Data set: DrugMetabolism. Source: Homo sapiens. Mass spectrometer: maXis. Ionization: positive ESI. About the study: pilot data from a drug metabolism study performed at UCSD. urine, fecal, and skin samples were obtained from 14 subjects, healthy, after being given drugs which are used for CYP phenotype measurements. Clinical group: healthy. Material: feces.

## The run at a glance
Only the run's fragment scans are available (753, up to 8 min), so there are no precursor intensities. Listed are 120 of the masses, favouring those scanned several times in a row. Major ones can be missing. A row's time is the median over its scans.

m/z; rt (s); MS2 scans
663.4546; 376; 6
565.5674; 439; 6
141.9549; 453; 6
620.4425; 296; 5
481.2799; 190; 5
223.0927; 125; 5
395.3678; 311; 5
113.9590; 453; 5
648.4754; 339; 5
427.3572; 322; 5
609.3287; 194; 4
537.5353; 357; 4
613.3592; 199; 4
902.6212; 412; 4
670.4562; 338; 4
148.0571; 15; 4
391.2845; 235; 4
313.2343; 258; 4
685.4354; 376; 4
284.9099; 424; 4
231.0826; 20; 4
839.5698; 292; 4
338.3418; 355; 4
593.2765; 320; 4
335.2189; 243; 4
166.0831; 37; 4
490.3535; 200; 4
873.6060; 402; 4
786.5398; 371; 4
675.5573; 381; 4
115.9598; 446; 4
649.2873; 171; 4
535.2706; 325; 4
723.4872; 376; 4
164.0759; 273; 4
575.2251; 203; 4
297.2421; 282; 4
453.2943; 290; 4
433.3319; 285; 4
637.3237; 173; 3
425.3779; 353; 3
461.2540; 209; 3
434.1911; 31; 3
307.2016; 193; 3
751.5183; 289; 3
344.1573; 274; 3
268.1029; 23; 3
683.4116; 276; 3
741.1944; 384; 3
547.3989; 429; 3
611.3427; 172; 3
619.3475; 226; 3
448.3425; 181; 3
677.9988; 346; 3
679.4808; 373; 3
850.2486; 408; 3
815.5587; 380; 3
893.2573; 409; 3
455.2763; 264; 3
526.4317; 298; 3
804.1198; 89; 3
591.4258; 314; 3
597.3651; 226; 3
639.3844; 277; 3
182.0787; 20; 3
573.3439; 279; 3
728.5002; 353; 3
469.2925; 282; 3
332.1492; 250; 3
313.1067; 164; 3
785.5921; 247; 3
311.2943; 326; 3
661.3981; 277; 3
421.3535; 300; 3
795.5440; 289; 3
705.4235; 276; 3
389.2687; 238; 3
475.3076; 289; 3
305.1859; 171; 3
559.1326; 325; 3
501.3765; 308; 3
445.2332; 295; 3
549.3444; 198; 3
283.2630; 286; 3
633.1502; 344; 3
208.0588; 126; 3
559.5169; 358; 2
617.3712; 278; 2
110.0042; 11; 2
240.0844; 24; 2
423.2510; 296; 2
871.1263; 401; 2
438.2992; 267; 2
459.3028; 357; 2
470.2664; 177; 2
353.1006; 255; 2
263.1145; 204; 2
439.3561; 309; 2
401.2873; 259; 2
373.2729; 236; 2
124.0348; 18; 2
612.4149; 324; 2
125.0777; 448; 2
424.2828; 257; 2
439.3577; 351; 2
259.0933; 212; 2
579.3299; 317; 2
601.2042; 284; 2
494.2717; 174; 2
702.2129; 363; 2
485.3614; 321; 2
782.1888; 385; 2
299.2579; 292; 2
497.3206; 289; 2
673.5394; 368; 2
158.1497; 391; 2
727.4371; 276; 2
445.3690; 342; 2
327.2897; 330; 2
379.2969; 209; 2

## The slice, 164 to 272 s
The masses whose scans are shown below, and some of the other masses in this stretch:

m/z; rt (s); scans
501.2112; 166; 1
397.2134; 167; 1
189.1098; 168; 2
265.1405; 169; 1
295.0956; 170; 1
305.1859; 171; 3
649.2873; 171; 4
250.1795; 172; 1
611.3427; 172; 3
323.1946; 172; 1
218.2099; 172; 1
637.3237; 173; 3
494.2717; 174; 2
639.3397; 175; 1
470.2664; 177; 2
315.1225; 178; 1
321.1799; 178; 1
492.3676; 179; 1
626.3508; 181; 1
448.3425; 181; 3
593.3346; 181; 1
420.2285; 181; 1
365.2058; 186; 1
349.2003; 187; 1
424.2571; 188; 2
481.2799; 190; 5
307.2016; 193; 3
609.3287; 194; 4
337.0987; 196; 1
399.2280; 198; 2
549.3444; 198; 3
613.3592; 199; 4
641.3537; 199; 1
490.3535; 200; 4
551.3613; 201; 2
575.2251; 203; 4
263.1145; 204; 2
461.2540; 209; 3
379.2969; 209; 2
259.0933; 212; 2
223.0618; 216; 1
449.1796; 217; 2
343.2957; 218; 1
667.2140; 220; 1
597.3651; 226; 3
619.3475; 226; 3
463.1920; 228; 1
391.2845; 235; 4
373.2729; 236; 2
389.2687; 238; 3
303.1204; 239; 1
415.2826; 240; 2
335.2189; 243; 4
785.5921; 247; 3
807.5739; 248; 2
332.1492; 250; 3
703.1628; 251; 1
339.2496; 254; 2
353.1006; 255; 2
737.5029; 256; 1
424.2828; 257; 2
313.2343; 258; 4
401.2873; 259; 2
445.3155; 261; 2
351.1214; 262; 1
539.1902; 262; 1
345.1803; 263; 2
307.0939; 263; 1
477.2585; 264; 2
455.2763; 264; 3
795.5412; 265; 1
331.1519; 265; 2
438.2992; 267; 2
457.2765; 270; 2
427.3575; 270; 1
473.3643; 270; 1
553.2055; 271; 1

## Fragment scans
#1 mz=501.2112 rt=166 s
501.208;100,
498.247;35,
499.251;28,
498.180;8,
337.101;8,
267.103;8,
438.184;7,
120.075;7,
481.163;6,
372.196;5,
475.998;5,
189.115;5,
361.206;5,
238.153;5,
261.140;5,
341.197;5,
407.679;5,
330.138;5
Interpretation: Best ion formula, uncertain: C25H34NaO9+. This ion alone may not settle the call.

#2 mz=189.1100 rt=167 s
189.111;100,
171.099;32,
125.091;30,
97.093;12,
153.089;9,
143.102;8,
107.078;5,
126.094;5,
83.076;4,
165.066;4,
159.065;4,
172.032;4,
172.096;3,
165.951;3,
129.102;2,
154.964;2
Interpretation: Tentatively Azelaic acid, O=C(O)CCCCCCCC(=O)O (C9H16O4, [M+H]+).

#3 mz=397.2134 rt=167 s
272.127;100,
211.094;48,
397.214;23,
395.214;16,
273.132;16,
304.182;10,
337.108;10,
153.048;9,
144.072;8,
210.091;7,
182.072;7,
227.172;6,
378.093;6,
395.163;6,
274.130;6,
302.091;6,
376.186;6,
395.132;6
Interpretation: Tentative formulas, best first: C23H29N2O4+ 0.10.

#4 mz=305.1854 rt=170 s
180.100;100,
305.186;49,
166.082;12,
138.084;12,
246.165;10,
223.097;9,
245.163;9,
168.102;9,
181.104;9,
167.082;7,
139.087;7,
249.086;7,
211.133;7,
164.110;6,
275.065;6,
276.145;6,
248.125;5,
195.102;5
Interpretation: The ion is C17H25N2O3+. This scan alone may not settle the call.
Peaks:
- 305.186: C17H25N2O3+ precursor
- 248.125: C14H18NO3+ (loss of C3H7N)
- 245.163: C15H21N2O+ (loss of C2H4O2)
- 211.133: C12H19O3+ (loss of C5H6N2)
- 195.102: C11H15O3+
- 180.100: C10H14NO2+
- 168.102: C9H14NO2+
- 167.082: C8H11N2O2+
- 139.087: C7H11N2O+

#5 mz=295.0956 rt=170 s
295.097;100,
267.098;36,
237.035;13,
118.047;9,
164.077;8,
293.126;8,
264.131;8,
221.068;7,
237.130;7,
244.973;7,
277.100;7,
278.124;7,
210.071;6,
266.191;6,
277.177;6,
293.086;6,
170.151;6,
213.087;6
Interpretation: The ion is C18H15O4+. This scan alone may not settle the call.

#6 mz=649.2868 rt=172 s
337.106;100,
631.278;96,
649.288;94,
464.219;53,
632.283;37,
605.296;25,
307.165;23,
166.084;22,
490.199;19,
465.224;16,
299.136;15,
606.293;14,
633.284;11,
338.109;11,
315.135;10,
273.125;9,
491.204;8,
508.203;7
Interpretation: Losses from the precursor: H2O to 631.278, CO2 to 605.296. Tentative formulas, best first: C39H41N2O7+ 0.41; C34H41N4O9+ 0.19.

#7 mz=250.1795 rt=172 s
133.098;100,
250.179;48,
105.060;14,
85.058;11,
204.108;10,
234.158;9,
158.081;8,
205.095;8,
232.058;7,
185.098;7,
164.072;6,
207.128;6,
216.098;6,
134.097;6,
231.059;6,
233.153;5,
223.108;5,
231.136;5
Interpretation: Best ion formula, uncertain: C15H24NO2+. Much of the strong signal is not assigned to this ion.

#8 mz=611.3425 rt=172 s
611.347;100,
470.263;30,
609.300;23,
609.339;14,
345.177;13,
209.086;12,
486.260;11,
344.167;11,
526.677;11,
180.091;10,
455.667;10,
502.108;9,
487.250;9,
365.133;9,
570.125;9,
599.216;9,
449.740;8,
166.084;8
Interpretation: Ion C33H47N4O7+, likely [M+H]+ of C33H46N4O7; structure open. This scan alone may not settle the call.
Peaks:
- 611.347: C33H47N4O7+ precursor
- 344.167: C16H26NO7+
- 209.086: C5H13N4O5+
Ranked candidates for C33H46N4O7 [M+H]+:
- CCC1C(C=C2NC(Cc3[nH]c(CC4NC(=O)C(C(C)O)=C4C)c(C)c3CCC(=O)O)=C(CCC(=O)O)C2C)NC(=O)C1C: 0.05
- CC=C1C(O)NC(Cc2[nH]c(C=c3[nH]c(=C(O)C4NC(=O)C(C)C4CC)c(C)c3CCC(=O)O)c(CCC(=O)O)c2C)C1C: 0.05
- not listed: 0.90

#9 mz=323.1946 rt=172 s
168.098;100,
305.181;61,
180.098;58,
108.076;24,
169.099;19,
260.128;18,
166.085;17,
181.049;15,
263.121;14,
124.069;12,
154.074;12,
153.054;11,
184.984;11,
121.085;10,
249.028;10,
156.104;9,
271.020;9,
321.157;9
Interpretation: Best ion formula, uncertain: C17H27N2O4+. This spectrum alone may not be enough to confirm it. Much of the strong signal is not assigned to this ion.

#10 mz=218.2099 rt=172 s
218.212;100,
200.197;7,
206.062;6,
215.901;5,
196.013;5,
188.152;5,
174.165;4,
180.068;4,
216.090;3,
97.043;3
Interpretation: The ion is C12H28NO2+. This scan alone may not settle the call.

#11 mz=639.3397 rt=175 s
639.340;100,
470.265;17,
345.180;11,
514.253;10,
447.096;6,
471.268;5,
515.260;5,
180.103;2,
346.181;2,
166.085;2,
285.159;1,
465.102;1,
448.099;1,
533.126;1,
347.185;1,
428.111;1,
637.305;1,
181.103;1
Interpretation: Best ion formula, uncertain: C34H47N4O8+.
Peaks:
- 639.340: C34H47N4O8+ precursor
- 515.260: C29H39O8+
- 428.111: C20H18N3O8+
- 285.159: C17H21N2O2+
- 180.103: C10H14NO2+
- 166.085: C9H12NO2+

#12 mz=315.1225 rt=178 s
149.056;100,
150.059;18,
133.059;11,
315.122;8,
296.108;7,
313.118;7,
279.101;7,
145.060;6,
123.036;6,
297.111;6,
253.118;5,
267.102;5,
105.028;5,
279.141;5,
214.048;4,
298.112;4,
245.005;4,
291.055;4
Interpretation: Best ion formula, uncertain: C18H19O5+. Much of the strong signal is not assigned to this ion.

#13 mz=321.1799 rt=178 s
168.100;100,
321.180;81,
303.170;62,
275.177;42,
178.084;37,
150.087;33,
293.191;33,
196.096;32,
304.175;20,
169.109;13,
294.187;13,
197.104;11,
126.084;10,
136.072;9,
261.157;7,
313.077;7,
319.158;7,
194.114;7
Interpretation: Ion C17H25N2O4+, likely [M+H]+ of C17H24N2O4; structure open. This scan alone may not settle the call.
Peaks:
- 321.180: C17H25N2O4+ precursor
- 303.170: C17H23N2O3+ (loss of H2O)
- 275.177: C16H23N2O2+ (loss of CH2O2)
- 261.157: C15H21N2O2+ (loss of C2H4O2)
- 196.096: C10H14NO3+
- 178.084: C10H12NO2+
- 168.100: C9H14NO2+

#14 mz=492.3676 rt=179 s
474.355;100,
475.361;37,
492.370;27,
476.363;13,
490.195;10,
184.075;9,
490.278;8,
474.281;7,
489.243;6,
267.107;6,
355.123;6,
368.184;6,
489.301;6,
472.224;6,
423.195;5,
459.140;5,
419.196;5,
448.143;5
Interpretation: Ion C29H50NO5+, likely [M+H]+ of C29H49NO5; structure open. This scan alone may not settle the call.
Peaks:
- 492.370: C29H50NO5+ precursor
- 474.355: C29H48NO4+ (loss of H2O)

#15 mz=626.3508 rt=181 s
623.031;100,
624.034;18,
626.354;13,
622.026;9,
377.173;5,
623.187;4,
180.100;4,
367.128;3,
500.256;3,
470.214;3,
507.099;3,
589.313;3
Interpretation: Best ion formula, uncertain: C32H52NO11+. This scan alone may not settle the call. Much of the strong signal is not assigned to this ion.

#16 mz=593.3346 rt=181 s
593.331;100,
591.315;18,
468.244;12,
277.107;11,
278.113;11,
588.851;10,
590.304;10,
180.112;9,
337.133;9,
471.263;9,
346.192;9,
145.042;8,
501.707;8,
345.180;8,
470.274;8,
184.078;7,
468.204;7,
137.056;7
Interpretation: Ion C33H45N4O6+, likely [M+H]+ of C33H44N4O6; structure open. This scan alone may not settle the call.
Peaks:
- 593.331: C33H45N4O6+ precursor
- 471.263: C30H35N2O3+
- 468.244: C26H34N3O5+
- 346.192: C22H24N3O+
- 278.113: C13H16N3O4+
- 180.112: C9H14N3O+
- 137.056: C3H9N2O4+
Ranked candidates for C33H44N4O6 [M+H]+:
- Urobilinogen, CCC1=C(C)C(Cc2[nH]c(Cc3[nH]c(CC4NC(=O)C(C)=C4CC)c(C)c3CCC(=O)O)c(CCC(=O)O)c2C)NC1=O: 0.33
- not listed: 0.67

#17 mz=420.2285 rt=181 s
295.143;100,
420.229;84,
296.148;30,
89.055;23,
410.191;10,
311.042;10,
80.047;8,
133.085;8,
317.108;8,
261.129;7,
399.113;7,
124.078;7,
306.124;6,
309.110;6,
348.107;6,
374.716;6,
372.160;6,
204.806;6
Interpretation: Best ion formula, uncertain: C25H30N3O3+.
Peaks:
- 420.229: C25H30N3O3+ precursor
- 295.143: C18H19N2O2+

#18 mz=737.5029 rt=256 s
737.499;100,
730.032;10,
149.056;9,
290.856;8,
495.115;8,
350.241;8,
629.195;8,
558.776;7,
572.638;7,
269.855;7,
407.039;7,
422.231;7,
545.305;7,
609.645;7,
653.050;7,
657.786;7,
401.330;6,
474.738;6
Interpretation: Best ion formula, uncertain: C36H74NaO13+. This ion alone may not settle the call.

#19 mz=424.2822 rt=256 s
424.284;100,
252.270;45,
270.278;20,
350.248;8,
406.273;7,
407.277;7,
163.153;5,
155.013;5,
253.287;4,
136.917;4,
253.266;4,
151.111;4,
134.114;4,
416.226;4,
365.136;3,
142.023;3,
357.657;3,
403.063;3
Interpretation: Best ion formula, uncertain: C20H43NO6P+.
Peaks:
- 424.284: C20H43NO6P+ precursor
- 406.273: C20H41NO5P+ (loss of H2O)
- 350.248: C17H37NO4P+ (loss of C3H6O2)
- 270.278: C17H36NO+
- 253.287: C18H37+
- 252.270: C17H34N+
- 151.111: C10H15O+

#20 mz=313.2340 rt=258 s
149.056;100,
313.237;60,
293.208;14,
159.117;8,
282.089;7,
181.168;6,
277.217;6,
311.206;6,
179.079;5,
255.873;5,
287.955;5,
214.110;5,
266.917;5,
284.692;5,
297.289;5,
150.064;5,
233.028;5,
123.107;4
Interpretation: The ion is C18H33O4+. This scan alone may not settle the call. Much of the strong signal is not assigned to this ion.

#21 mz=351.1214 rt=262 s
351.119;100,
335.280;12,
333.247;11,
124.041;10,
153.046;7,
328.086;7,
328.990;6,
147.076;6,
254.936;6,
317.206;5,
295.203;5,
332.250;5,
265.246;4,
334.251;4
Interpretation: The ion is C19H20NaO5+. This ion alone may not settle the call.

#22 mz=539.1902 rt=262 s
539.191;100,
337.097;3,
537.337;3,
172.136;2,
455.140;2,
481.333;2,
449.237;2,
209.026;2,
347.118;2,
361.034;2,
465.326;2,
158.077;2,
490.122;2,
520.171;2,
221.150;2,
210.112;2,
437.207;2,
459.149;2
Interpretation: The ion is C27H32NaO10+. This ion alone may not settle the call.

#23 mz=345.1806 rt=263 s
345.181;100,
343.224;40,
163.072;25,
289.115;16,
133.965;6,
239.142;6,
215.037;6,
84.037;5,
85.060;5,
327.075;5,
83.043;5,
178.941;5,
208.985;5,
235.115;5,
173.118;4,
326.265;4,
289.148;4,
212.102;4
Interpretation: Best ion formula, uncertain: C19H25N2O4+. This scan alone may not settle the call.

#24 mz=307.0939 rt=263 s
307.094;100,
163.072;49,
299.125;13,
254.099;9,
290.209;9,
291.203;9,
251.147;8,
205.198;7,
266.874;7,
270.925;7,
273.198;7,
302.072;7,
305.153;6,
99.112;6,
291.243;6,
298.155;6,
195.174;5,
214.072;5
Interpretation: Best ion formula, uncertain: C17H16NaO4+. This scan alone may not settle the call.

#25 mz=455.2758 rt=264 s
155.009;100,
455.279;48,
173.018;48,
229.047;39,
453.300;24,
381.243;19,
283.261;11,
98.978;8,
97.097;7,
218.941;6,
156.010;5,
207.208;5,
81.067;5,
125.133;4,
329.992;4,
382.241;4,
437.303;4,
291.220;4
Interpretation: Tentatively the lipid LPG O-15:1 (C21H43O8P, [M+H]+).
Peaks:
- 455.279: C21H44O8P+ precursor
- 283.261: C18H35O2+
- 207.208: C15H27+
- 155.009: C3H8O5P+
- 125.133: C9H17+

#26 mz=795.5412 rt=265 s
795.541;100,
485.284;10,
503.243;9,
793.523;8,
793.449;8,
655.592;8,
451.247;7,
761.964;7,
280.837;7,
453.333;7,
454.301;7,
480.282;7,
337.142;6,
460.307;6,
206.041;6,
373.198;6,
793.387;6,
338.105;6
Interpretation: Best ion formula, uncertain: C39H80NaO14+. This ion alone may not settle the call.

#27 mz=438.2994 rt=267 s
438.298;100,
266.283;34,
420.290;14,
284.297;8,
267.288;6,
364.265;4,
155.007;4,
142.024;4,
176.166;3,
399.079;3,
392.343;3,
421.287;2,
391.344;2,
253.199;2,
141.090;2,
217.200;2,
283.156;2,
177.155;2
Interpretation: Ion C21H45NO6P+, likely [M+H]+ of C21H44NO6P; structure open.

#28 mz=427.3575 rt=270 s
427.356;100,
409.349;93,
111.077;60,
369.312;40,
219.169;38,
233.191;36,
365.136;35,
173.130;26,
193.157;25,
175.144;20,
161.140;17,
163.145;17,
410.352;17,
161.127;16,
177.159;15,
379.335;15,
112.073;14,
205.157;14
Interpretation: Best ion formula, uncertain: C29H47O2+.

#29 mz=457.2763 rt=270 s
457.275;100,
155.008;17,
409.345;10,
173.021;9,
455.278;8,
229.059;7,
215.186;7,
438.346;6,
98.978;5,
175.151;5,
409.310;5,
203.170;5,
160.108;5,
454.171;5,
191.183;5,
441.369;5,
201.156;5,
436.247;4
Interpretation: Best ion formula, uncertain: C22H42NaO8+. This ion alone may not settle the call.

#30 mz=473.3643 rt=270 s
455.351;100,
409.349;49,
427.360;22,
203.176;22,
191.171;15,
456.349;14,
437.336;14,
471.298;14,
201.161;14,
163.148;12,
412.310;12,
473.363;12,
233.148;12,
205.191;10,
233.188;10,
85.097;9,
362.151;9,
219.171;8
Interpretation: Best ion formula, uncertain: C30H49O4+.
Peaks:
- 473.363: C30H49O4+ precursor
- 455.351: C30H47O3+ (loss of H2O)
- 437.336: C30H45O2+ (loss of 2 H2O)
- 409.349: C29H45O+ (loss of CH2O2 + H2O)
- 233.188: C16H25O+
- 203.176: C15H23+
- 201.161: C15H21+
- 163.148: C12H19+
Ranked candidates for C30H48O4 [M+H]+:
- Echinocystic acid, CC1(C)CCC2(C(=O)O)C(O)CC3(C)C(=CCC4C5(C)CCC(O)C(C)(C)C5CCC43C)C2C1: 0.13
- not listed: 0.87

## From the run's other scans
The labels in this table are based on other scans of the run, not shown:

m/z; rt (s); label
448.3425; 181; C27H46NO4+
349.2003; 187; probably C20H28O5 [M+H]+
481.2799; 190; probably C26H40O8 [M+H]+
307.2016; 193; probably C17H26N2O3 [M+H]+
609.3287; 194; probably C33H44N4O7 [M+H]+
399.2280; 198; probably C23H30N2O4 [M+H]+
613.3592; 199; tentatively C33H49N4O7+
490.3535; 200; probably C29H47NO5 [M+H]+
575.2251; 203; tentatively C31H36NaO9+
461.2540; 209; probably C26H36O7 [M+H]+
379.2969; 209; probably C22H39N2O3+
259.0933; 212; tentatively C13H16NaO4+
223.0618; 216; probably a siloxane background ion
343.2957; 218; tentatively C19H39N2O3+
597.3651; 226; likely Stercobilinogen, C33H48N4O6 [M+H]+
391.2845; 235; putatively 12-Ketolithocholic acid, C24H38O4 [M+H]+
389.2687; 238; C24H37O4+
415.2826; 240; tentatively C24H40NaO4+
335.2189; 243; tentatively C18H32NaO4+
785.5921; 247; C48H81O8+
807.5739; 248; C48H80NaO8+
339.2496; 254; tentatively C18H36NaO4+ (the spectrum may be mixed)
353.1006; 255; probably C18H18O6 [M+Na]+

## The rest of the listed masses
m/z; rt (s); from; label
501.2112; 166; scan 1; tentatively C25H34NaO9+
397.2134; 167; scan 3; unknown
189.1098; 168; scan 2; tentatively Azelaic acid, C9H16O4 [M+H]+
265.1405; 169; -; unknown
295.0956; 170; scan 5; probably C18H15O4+
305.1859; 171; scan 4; probably C17H25N2O3+
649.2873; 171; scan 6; unknown
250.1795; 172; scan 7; tentatively C15H24NO2+ (the spectrum may be mixed)
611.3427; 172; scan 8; probably C33H46N4O7 [M+H]+
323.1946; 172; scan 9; tentatively C17H27N2O4+ (the spectrum may be mixed)
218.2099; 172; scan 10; probably C12H28NO2+
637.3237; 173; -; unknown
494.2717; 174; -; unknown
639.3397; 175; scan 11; tentatively C34H47N4O8+
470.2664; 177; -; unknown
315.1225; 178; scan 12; tentatively C18H19O5+ (the spectrum may be mixed)
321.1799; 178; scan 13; probably C17H24N2O4 [M+H]+
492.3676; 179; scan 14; probably C29H49NO5 [M+H]+
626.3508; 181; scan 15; tentatively C32H52NO11+ (the spectrum may be mixed)
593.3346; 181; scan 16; probably C33H44N4O6 [M+H]+
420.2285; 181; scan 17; tentatively C25H30N3O3+
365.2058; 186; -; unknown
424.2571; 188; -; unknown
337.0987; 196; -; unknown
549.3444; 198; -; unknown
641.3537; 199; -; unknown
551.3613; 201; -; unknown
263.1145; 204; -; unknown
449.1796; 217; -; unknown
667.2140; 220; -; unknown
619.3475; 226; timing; probably [M+Na]+ of the molecule that gives 597.3651 (likely Stercobilinogen)
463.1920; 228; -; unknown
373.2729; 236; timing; probably [M+H-H2O]+ of the molecule that gives 391.2845 (putatively 12-Ketolithocholic acid)
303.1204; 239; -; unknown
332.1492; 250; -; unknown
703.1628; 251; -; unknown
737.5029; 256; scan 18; tentatively C36H74NaO13+
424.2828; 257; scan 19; tentatively C20H43NO6P+
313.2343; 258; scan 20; probably C18H33O4+ (the spectrum may be mixed)
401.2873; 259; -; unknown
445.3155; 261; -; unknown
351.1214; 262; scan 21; probably C19H20NaO5+
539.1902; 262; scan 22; probably C27H32NaO10+
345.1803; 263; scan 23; tentatively C19H25N2O4+
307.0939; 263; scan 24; tentatively C17H16NaO4+
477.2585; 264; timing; probably [M+Na]+ of the molecule that gives 455.2763 (tentatively LPG O-15:1)
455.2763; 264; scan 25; tentatively LPG O-15:1, C21H43O8P [M+H]+
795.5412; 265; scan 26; tentatively C39H80NaO14+
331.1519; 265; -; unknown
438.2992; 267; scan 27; probably C21H44NO6P [M+H]+
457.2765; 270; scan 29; tentatively C22H42NaO8+
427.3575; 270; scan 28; tentatively C29H47O2+
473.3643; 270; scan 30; tentatively C30H49O4+
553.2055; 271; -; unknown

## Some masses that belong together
- At 226 s, 2 masses probably come from one molecule, likely Stercobilinogen (C33H48N4O6): 597.3651 [M+H]+ and 619.3475 [M+Na]+.
- At 235 s, 2 masses probably come from one molecule, putatively 12-Ketolithocholic acid (C24H38O4): 391.2845 [M+H]+ and 373.2729 [M+H-H2O]+.
- At 264 s, 2 masses probably come from one molecule, tentatively LPG O-15:1 (C21H43O8P): 455.2763 [M+H]+ and 477.2585 [M+Na]+.